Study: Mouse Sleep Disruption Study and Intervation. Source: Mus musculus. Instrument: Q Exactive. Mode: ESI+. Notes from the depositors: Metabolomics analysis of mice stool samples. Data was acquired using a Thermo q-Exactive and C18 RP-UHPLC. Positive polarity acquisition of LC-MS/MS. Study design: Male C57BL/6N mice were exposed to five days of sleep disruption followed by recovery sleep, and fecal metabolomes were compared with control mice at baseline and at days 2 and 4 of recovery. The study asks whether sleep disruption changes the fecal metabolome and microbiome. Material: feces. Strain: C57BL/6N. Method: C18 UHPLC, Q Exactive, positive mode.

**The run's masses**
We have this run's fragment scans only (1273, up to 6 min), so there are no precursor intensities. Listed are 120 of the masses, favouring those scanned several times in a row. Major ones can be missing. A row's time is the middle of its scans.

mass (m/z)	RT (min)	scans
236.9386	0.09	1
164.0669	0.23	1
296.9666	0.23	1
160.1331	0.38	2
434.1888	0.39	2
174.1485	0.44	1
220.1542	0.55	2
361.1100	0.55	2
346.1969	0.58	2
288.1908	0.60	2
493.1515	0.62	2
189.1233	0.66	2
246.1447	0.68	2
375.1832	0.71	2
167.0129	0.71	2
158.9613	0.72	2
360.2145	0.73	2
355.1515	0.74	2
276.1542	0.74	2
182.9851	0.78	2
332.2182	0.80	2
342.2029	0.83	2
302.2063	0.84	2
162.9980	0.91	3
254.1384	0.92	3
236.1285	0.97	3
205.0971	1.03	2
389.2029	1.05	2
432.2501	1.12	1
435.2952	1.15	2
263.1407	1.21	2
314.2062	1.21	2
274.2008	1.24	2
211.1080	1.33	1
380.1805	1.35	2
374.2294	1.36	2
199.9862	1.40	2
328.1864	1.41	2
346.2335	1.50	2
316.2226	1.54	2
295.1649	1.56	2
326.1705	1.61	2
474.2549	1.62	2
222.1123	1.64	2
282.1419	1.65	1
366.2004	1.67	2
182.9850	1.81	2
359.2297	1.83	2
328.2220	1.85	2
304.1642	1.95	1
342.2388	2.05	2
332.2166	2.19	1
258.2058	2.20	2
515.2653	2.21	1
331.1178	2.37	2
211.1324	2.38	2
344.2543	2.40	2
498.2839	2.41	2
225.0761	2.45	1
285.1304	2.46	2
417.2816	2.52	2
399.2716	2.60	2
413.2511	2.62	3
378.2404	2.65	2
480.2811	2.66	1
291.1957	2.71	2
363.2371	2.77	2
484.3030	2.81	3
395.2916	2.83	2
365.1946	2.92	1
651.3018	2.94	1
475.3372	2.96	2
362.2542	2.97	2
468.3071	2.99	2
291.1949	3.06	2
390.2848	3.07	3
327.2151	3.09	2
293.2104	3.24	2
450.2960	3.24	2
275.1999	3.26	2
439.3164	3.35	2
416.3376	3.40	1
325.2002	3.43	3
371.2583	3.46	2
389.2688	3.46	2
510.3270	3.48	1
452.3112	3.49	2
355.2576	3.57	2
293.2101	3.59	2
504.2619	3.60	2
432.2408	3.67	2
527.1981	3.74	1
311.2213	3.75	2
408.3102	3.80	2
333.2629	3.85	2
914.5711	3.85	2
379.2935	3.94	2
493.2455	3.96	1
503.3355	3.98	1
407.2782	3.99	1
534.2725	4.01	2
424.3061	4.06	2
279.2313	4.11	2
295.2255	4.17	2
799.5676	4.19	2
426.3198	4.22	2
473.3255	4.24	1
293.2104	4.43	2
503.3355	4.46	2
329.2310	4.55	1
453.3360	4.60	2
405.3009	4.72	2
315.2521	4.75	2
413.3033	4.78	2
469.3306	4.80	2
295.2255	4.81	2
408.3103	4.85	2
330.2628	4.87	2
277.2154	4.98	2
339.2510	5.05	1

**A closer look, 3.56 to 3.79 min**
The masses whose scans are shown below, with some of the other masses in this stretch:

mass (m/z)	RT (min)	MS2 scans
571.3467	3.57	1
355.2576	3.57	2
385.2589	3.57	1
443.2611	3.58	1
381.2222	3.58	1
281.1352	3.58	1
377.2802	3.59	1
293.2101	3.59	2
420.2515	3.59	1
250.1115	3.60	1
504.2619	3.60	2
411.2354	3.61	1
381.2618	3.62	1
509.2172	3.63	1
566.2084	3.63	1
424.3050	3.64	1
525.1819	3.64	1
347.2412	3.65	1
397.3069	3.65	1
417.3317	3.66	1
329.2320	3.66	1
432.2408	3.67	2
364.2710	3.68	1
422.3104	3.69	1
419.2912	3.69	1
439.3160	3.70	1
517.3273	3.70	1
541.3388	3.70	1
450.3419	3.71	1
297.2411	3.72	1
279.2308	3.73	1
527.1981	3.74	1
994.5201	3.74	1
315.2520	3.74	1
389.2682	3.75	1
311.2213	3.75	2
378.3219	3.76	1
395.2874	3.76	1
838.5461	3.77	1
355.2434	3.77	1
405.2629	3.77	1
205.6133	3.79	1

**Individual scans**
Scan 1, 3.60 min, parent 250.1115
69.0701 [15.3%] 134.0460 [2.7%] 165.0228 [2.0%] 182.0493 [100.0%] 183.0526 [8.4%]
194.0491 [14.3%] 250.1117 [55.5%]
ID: [M+H]+ of C11H15N5S; best candidate, uncertain: N-(3-methylbut-2-enyl)-2-methylsulfanyl-7H-purin-6-amine, CSc1nc(NCC=C(C)C)c2[nH]cnc2n1. (p = 0.62).
Peak assignments: m/z 69.0701 C5H9+ (loss of C6H7N5S) | m/z 182.0493 C6H8N5S+ (loss of C5H8) | m/z 194.0491 C7H8N5S+ (loss of C4H8) | m/z 250.1117 C11H16N5S+ precursor
Structure candidates for C11H15N5S [M+H]+, most likely first: N-(3-methylbut-2-enyl)-2-methylsulfanyl-7H-purin-6-amine, CSc1nc(NCC=C(C)C)c2[nH]cnc2n1, p=62% | none of these, p=38%

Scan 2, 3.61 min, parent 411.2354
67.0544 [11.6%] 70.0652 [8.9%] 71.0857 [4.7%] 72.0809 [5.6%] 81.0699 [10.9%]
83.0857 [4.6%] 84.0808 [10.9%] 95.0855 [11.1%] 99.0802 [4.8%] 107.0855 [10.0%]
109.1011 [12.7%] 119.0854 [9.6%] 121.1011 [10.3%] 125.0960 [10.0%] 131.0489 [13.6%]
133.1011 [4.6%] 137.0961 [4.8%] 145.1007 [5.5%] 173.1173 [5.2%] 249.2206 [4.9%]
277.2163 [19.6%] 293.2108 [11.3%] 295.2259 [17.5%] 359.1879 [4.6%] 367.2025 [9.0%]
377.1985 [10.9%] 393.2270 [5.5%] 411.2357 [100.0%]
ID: Precursor loses H2O to 393.2270. Fragments with one fitting formula: 145.1007 C11H13+, 133.1011 C10H13+, 119.0854 C9H11+, 109.1011 C8H13+, 107.0855 C8H11+, 95.0855 C7H11+, 84.0808 C5H10N+, 83.0857 C6H11+, 81.0699 C6H9+, 72.0809 C4H10N+, 71.0857 C5H11+, 70.0652 C4H8N+, 67.0544 C5H7+. Commonly read as 84.0808 (lysine or pipecolate immonium), 70.0652 (proline immonium), though other structures fit.

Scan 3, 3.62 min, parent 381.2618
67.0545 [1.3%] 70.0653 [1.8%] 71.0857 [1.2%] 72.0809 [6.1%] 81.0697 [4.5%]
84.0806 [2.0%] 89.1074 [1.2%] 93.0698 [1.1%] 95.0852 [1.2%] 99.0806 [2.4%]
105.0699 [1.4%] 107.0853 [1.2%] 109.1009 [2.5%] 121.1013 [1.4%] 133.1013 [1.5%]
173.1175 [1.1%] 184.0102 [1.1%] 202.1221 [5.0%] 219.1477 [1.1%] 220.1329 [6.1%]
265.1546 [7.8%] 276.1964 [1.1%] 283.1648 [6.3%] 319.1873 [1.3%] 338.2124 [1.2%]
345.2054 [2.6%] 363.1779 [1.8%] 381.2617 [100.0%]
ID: Fragments with one fitting formula: 133.1013 C10H13+, 109.1009 C8H13+, 107.0853 C8H11+, 105.0699 C8H9+, 95.0852 C7H11+, 93.0698 C7H9+, 89.1074 C4H13N2+, 84.0806 C5H10N+, 81.0697 C6H9+, 72.0809 C4H10N+, 71.0857 C5H11+, 70.0653 C4H8N+, 67.0545 C5H7+. Commonly read as 84.0806 (lysine or pipecolate immonium), 70.0653 (proline immonium), though other structures fit.

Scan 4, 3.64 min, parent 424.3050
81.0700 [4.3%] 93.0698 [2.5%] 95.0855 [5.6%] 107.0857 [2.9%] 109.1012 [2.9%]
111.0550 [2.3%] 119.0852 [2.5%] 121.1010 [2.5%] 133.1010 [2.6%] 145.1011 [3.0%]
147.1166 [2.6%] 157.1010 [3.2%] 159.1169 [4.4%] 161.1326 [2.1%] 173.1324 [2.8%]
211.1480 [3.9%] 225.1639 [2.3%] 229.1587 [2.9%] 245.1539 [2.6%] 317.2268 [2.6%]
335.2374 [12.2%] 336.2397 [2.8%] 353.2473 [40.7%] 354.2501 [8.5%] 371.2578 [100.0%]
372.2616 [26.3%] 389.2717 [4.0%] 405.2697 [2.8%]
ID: [M+NH4]+ of C24H38O5; probably 3-Dehydrocholic acid, CC(CCC(=O)O)C1CCC2C3C(O)CC4CC(=O)CCC4(C)C3CC(O)C12C or a near isomer. (p = 0.87). Likely class: Steroids and steroid derivatives.
Peak assignments: m/z 81.0700 C6H9+ | m/z 95.0855 C7H11+ | m/z 159.1169 C12H15+ | m/z 335.2374 C24H31O+ | m/z 353.2473 C24H33O2+ | m/z 371.2578 C24H35O3+ (loss of 2 H2O + NH3)
Structure candidates for C24H38O5 [M+NH4]+, most likely first: 3-Dehydrocholic acid, CC(CCC(=O)O)C1CCC2C3C(O)CC4CC(=O)CCC4(C)C3CC(O)C12C, p=39% | none of these, p=61%

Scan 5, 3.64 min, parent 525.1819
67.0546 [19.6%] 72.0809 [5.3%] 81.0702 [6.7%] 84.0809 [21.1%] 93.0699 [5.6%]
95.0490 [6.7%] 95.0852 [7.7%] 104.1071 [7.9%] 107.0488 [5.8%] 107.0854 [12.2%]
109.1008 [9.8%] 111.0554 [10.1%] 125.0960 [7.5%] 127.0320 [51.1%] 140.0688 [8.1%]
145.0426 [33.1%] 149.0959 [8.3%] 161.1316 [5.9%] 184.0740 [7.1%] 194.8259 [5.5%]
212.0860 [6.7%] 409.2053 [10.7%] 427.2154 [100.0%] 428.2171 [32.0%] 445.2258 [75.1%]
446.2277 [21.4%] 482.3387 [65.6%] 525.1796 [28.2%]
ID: Precursor loses SO3 to 445.2258. Fragments with one fitting formula: 111.0554 C5H7N2O+, 109.1008 C8H13+, 107.0854 C8H11+, 104.1071 C5H14NO+, 95.0852 C7H11+, 93.0699 C7H9+, 84.0809 C5H10N+, 81.0702 C6H9+, 72.0809 C4H10N+, 67.0546 C5H7+. Commonly read as 84.0809 (lysine or pipecolate immonium), though other structures fit.

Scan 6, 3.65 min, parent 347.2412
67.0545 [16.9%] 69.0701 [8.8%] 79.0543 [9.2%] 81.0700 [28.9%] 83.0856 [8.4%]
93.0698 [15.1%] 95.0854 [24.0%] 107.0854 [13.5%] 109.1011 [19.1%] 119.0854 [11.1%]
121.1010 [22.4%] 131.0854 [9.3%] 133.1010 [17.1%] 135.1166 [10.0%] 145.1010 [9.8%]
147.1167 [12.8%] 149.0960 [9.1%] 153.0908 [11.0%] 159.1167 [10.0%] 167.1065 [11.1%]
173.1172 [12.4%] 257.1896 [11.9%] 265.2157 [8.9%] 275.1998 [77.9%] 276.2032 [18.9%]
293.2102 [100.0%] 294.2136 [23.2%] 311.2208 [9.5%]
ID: Ion C18H35O6+, likely [M+H]+ of C18H34O6; structure open. (p = 1.00). Likely class: Fatty Acyls.
Peak assignments: m/z 67.0545 C5H7+ | m/z 69.0701 C5H9+ | m/z 79.0543 C6H7+ | m/z 81.0700 C6H9+ | m/z 83.0856 C6H11+ | m/z 93.0698 C7H9+ | m/z 95.0854 C7H11+ | m/z 107.0854 C8H11+ | m/z 109.1011 C8H13+ | m/z 119.0854 C9H11+ | m/z 131.0854 C10H11+ | m/z 133.1010 C10H13+ | m/z 135.1166 C10H15+ | m/z 145.1010 C11H13+ | m/z 147.1167 C11H15+ | m/z 149.0960 C10H13O+ | m/z 153.0908 C9H13O2+ | m/z 159.1167 C12H15+ | m/z 167.1065 C10H15O2+ | m/z 173.1172 C9H17O3+ (loss of C9H18O3) | m/z 257.1896 C18H25O+ | m/z 265.2157 C17H29O2+ | m/z 275.1998 C18H27O2+ | m/z 293.2102 C18H29O3+ (loss of 3 H2O) | m/z 311.2208 C18H31O4+ (loss of 2 H2O)

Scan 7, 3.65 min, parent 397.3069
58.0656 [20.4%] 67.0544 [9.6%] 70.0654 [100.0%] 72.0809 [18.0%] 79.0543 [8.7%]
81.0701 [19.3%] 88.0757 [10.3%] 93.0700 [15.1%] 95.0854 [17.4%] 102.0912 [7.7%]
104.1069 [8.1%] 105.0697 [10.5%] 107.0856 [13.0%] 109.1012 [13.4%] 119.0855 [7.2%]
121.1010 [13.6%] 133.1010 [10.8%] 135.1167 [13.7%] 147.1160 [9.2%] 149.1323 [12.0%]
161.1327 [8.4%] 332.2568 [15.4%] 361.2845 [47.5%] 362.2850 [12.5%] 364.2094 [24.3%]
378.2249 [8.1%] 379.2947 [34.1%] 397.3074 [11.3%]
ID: Tentative composition C22H41N2O4+. (p = 0.73).
Peak assignments: m/z 58.0656 C3H8N+ | m/z 67.0544 C5H7+ | m/z 70.0654 C4H8N+ | m/z 72.0809 C4H10N+ | m/z 79.0543 C6H7+ | m/z 81.0701 C6H9+ | m/z 88.0757 C4H10NO+ | m/z 93.0700 C7H9+ | m/z 95.0854 C7H11+ | m/z 102.0912 C5H12NO+ | m/z 104.1069 C5H14NO+ | m/z 105.0697 C8H9+ | m/z 107.0856 C8H11+ | m/z 109.1012 C8H13+ | m/z 119.0855 C9H11+ | m/z 133.1010 C10H13+ | m/z 135.1167 C10H15+ | m/z 147.1160 C11H15+ | m/z 149.1323 C11H17+ | m/z 161.1327 C12H17+ | m/z 332.2568 C21H34NO2+ | m/z 361.2845 C22H37N2O2+ (loss of 2 H2O) | m/z 379.2947 C22H39N2O3+ (loss of H2O) | m/z 397.3074 C22H41N2O4+ precursor

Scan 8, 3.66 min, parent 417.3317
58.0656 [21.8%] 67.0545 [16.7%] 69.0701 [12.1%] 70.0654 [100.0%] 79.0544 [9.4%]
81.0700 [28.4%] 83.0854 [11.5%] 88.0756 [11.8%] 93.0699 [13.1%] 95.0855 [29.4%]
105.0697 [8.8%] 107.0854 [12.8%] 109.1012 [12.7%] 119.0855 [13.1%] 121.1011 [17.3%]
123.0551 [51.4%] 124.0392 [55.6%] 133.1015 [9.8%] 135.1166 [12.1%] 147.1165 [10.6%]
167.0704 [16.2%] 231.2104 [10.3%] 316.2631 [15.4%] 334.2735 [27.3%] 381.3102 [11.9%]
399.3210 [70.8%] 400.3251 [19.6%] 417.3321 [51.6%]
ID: Precursor loses H2O to 399.3210, 2 H2O to 381.3102. Fragments with one fitting formula: 147.1165 C11H15+, 135.1166 C10H15+, 133.1015 C10H13+, 119.0855 C9H11+, 109.1012 C8H13+, 107.0854 C8H11+, 105.0697 C8H9+, 95.0855 C7H11+, 93.0699 C7H9+, 88.0756 C4H10NO+, 83.0854 C6H11+, 81.0700 C6H9+, 79.0544 C6H7+, 70.0654 C4H8N+, 69.0701 C5H9+, 67.0545 C5H7+, 58.0656 C3H8N+. Commonly read as 70.0654 (proline immonium), though other structures fit.

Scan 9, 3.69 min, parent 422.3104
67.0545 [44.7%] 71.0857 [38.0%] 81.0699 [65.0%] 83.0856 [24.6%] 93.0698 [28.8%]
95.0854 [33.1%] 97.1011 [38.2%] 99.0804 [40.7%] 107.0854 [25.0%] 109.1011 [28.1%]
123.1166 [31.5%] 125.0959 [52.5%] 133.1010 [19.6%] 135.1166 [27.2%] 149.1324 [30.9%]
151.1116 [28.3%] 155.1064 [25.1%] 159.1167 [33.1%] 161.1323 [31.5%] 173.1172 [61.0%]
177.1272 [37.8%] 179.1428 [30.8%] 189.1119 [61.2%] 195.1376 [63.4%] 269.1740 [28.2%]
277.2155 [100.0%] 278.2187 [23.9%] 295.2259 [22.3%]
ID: Likely the lipid MG 18:1;O3 (C21H40O7, [M+NH4]+). (p = 0.84).
Peak assignments: m/z 67.0545 C5H7+ | m/z 71.0857 C5H11+ | m/z 81.0699 C6H9+ | m/z 83.0856 C6H11+ | m/z 93.0698 C7H9+ | m/z 95.0854 C7H11+ | m/z 97.1011 C7H13+ | m/z 99.0804 C6H11O+ | m/z 107.0854 C8H11+ | m/z 109.1011 C8H13+ | m/z 123.1166 C9H15+ | m/z 125.0959 C8H13O+ | m/z 133.1010 C10H13+ | m/z 135.1166 C10H15+ | m/z 149.1324 C11H17+ | m/z 151.1116 C10H15O+ | m/z 155.1064 C9H15O2+ | m/z 159.1167 C12H15+ | m/z 161.1323 C12H17+ | m/z 173.1172 C9H17O3+ | m/z 177.1272 C12H17O+ | m/z 179.1428 C12H19O+ | m/z 189.1119 C9H17O4+ | m/z 195.1376 C12H19O2+ | m/z 277.2155 C18H29O2+ | m/z 295.2259 C18H31O3+

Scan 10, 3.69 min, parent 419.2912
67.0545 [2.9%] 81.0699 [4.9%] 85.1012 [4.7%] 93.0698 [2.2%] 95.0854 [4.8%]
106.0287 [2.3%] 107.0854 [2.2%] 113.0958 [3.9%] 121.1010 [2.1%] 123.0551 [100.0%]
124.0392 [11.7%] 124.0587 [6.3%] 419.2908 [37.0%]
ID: Ranked ion formulas (unconfirmed): C24H39N2O4+ 0.18.

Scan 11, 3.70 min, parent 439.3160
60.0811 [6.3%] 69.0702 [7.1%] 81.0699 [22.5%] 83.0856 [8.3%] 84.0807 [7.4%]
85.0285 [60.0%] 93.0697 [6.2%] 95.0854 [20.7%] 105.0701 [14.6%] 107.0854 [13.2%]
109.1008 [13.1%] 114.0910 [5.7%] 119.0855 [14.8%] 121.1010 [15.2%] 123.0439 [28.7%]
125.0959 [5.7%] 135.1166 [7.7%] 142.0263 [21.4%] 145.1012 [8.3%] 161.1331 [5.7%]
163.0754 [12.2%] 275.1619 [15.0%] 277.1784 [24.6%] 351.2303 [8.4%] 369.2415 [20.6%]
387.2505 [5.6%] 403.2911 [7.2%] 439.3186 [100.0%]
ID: Tentative composition C24H43N2O5+. This ion alone may not settle the call. (p = 0.67).
Peak assignments: m/z 60.0811 C3H10N+ | m/z 69.0702 C5H9+ | m/z 81.0699 C6H9+ | m/z 83.0856 C6H11+ | m/z 84.0807 C5H10N+ | m/z 85.0285 C4H5O2+ | m/z 93.0697 C7H9+ | m/z 95.0854 C7H11+ | m/z 105.0701 C8H9+ | m/z 107.0854 C8H11+ | m/z 109.1008 C8H13+ | m/z 114.0910 C6H12NO+ | m/z 119.0855 C9H11+ | m/z 123.0439 C7H7O2+ | m/z 125.0959 C8H13O+ | m/z 135.1166 C10H15+ | m/z 142.0263 C6H6O4+• | m/z 145.1012 C11H13+ | m/z 161.1331 C12H17+ | m/z 163.0754 C10H11O2+ | m/z 277.1784 C17H25O3+ (loss of C7H18N2O2) | m/z 439.3186 C24H43N2O5+ precursor

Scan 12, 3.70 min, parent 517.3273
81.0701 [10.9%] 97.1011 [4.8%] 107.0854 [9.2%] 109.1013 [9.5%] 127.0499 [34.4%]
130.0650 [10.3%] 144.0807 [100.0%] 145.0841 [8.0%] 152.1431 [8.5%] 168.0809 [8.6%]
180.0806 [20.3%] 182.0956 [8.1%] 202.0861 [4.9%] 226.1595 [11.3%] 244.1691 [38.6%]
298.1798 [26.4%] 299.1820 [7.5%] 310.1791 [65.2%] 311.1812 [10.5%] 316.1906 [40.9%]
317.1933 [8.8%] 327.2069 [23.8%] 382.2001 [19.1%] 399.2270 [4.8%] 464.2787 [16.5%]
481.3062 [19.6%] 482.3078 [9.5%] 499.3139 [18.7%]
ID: Precursor loses 2 H2O to 481.3062. Fragments with one fitting formula: 152.1431 C10H18N+, 144.0807 C10H10N+, 130.0650 C9H8N+, 127.0499 C5H7N2O2+, 109.1013 C8H13+, 107.0854 C8H11+, 81.0701 C6H9+.

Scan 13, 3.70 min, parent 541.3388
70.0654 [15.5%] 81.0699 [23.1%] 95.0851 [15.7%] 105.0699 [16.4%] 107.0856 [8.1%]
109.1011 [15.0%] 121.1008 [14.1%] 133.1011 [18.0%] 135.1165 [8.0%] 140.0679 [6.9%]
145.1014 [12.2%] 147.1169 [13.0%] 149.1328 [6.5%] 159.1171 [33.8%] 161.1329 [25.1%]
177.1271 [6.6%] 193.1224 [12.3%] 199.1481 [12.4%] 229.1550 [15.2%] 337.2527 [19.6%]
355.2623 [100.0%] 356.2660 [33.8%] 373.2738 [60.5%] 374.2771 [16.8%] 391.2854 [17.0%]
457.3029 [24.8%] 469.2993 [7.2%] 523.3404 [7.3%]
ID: Fragments with one fitting formula: 161.1329 C12H17+, 159.1171 C12H15+, 149.1328 C11H17+, 147.1169 C11H15+, 145.1014 C11H13+, 135.1165 C10H15+, 133.1011 C10H13+, 109.1011 C8H13+, 107.0856 C8H11+, 105.0699 C8H9+, 95.0851 C7H11+, 81.0699 C6H9+, 70.0654 C4H8N+. Commonly read as 70.0654 (proline immonium), though other structures fit.

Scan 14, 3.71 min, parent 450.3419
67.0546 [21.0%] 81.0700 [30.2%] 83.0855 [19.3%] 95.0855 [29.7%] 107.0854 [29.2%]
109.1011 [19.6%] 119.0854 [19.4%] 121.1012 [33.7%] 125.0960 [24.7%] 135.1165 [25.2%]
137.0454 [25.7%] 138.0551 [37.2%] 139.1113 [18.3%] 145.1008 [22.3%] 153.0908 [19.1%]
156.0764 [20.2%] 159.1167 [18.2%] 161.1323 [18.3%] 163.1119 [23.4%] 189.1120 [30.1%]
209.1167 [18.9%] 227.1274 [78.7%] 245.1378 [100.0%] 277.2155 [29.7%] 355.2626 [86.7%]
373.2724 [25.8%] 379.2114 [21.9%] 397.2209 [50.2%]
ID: Fragments with one fitting formula: 161.1323 C12H17+, 159.1167 C12H15+, 145.1008 C11H13+, 135.1165 C10H15+, 119.0854 C9H11+, 109.1011 C8H13+, 107.0854 C8H11+, 95.0855 C7H11+, 83.0855 C6H11+, 81.0700 C6H9+, 67.0546 C5H7+.

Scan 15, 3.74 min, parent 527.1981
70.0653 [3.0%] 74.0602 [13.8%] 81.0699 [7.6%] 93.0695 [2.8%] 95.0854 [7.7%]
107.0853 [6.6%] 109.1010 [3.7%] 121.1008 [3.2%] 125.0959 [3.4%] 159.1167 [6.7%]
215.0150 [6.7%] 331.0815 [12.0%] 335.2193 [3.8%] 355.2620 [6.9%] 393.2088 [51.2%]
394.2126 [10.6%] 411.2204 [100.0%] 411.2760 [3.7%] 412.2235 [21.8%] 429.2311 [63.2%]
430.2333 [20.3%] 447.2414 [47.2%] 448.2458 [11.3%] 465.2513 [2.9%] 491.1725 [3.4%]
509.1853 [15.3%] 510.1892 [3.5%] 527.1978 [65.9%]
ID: Precursor loses SO3 to 447.2414. Fragments with one fitting formula: 159.1167 C12H15+, 107.0853 C8H11+, 95.0854 C7H11+, 81.0699 C6H9+, 74.0602 C3H8NO+. Ranked ion formulas (unconfirmed): C23H35N4O6S2+ 0.09.

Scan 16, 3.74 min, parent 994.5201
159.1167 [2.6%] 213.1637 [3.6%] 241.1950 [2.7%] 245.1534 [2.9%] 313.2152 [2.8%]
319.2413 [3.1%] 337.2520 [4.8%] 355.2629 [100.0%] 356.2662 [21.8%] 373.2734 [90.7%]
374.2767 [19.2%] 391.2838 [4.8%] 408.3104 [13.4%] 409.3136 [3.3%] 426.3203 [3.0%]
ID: Tentative composition C48H84NO16S2+. This ion alone may not settle the call. (p = 0.86).
Peak assignments: m/z 337.2520 C24H33O+ | m/z 355.2629 C24H35O2+ | m/z 373.2734 C24H37O3+ | m/z 391.2838 C24H39O4+ | m/z 408.3104 C24H42NO4+

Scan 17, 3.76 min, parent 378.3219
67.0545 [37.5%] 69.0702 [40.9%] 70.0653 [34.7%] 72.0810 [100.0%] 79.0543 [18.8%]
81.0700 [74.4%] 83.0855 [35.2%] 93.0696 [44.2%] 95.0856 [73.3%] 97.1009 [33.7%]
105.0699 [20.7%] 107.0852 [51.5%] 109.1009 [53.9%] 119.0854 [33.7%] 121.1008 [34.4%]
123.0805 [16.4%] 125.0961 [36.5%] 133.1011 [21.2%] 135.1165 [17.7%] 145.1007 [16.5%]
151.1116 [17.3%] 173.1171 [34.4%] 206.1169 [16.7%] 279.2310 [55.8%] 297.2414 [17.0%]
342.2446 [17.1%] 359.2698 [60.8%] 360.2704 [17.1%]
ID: Tentative composition C20H44NO5+. This scan alone may not settle the call. (p = 0.75).
Peak assignments: m/z 67.0545 C5H7+ | m/z 69.0702 C5H9+ | m/z 79.0543 C6H7+ | m/z 81.0700 C6H9+ | m/z 83.0855 C6H11+ | m/z 93.0696 C7H9+ | m/z 95.0856 C7H11+ | m/z 97.1009 C7H13+ | m/z 105.0699 C8H9+ | m/z 107.0852 C8H11+ | m/z 109.1009 C8H13+ | m/z 119.0854 C9H11+ | m/z 123.0805 C8H11O+ | m/z 125.0961 C8H13O+ | m/z 133.1011 C10H13+ | m/z 135.1165 C10H15+ | m/z 145.1007 C11H13+ | m/z 151.1116 C10H15O+ | m/z 173.1171 C9H17O3+ | m/z 279.2310 C18H31O2+ | m/z 297.2414 C18H33O3+

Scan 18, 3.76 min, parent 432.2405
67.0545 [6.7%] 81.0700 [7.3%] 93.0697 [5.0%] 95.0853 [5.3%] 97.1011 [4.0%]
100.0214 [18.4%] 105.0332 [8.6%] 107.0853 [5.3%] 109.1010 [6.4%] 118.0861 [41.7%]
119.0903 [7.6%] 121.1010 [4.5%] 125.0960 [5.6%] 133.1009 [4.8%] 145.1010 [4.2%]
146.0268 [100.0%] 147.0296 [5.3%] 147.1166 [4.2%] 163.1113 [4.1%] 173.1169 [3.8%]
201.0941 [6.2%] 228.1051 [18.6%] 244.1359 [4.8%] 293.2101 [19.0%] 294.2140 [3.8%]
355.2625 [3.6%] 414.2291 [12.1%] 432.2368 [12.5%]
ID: Ion C21H38NO6S+, likely [M+H]+ of C21H37NO6S; structure open. This scan alone may not settle the call. (p = 0.73).
Peak assignments: m/z 67.0545 C5H7+ | m/z 81.0700 C6H9+ | m/z 93.0697 C7H9+ | m/z 95.0853 C7H11+ | m/z 100.0214 C4H6NS+ | m/z 105.0332 C7H5O+ | m/z 107.0853 C8H11+ | m/z 109.1010 C8H13+ | m/z 118.0861 C5H12NO2+ | m/z 125.0960 C8H13O+ | m/z 133.1009 C10H13+ | m/z 145.1010 C11H13+ | m/z 146.0268 C5H8NO2S+ | m/z 147.1166 C11H15+ | m/z 163.1113 C11H15O+ | m/z 201.0941 C10H17O2S+ | m/z 228.1051 C11H18NO2S+ | m/z 244.1359 C12H22NO2S+ (loss of C9H16O4) | m/z 293.2101 C18H29O3+ (loss of C3H9NO3S) | m/z 414.2291 C21H36NO5S+ (loss of H2O) | m/z 432.2368 C21H38NO6S+ precursor

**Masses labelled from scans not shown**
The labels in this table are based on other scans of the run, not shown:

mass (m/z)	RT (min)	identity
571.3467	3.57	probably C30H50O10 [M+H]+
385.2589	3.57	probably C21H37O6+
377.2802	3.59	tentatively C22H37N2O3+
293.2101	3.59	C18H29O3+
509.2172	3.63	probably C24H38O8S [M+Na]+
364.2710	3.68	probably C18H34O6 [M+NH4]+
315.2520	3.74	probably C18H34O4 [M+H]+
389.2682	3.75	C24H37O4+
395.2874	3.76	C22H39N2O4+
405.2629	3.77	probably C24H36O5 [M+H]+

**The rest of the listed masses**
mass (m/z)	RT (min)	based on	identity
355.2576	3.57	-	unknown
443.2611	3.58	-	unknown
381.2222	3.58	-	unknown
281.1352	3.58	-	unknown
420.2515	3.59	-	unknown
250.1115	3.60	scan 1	tentatively N-(3-methylbut-2-enyl)-2-methylsulfanyl-7H-purin-6-amine, C11H15N5S [M+H]+
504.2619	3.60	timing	probably [M+NH4]+ of the molecule that gives 509.2172 (C24H38O8S)
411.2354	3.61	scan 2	unknown
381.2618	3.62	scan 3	unknown
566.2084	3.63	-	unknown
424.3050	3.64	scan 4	likely 3-Dehydrocholic acid or an isomer, C24H38O5 [M+NH4]+
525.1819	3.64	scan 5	unknown
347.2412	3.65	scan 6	probably C18H34O6 [M+H]+
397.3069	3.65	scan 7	tentatively C22H41N2O4+
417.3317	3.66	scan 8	unknown
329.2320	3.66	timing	probably [M+H-H2O]+ of the molecule that gives 347.2412 (C18H34O6)
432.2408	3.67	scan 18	probably C21H37NO6S [M+H]+
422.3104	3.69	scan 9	likely MG 18:1;O3, C21H40O7 [M+NH4]+
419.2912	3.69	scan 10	unknown
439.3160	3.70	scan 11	tentatively C24H43N2O5+
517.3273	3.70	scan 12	unknown
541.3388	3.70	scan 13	unknown
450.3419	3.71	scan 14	unknown
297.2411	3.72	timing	probably [M+H-H2O]+ of the molecule that gives 315.2520 (C18H34O4)
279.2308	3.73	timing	probably [M+H-2H2O]+ of the molecule that gives 315.2520 (C18H34O4)
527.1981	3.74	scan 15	unknown
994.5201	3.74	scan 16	tentatively C48H84NO16S2+
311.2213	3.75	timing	probably [M+H-2H2O]+ of the molecule that gives 364.2710 (C18H34O6)
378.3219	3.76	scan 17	tentatively C20H44NO5+
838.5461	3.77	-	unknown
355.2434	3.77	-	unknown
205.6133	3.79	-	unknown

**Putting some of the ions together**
- At 3.63 min, 2 masses probably come from one molecule, C24H38O8S: 509.2172 [M+Na]+ and 504.2619 [M+NH4]+.
- At 3.65 min, 2 masses probably come from one molecule, C18H34O6: 347.2412 [M+H]+ and 329.2320 [M+H-H2O]+.
- At 3.68 min, 2 masses probably come from one molecule, C18H34O6: 364.2710 [M+NH4]+ and 311.2213 [M+H-2H2O]+.
- At 3.74 min, 3 masses probably come from one molecule, C18H34O4: 315.2520 [M+H]+, 297.2411 [M+H-H2O]+ and 279.2308 [M+H-2H2O]+.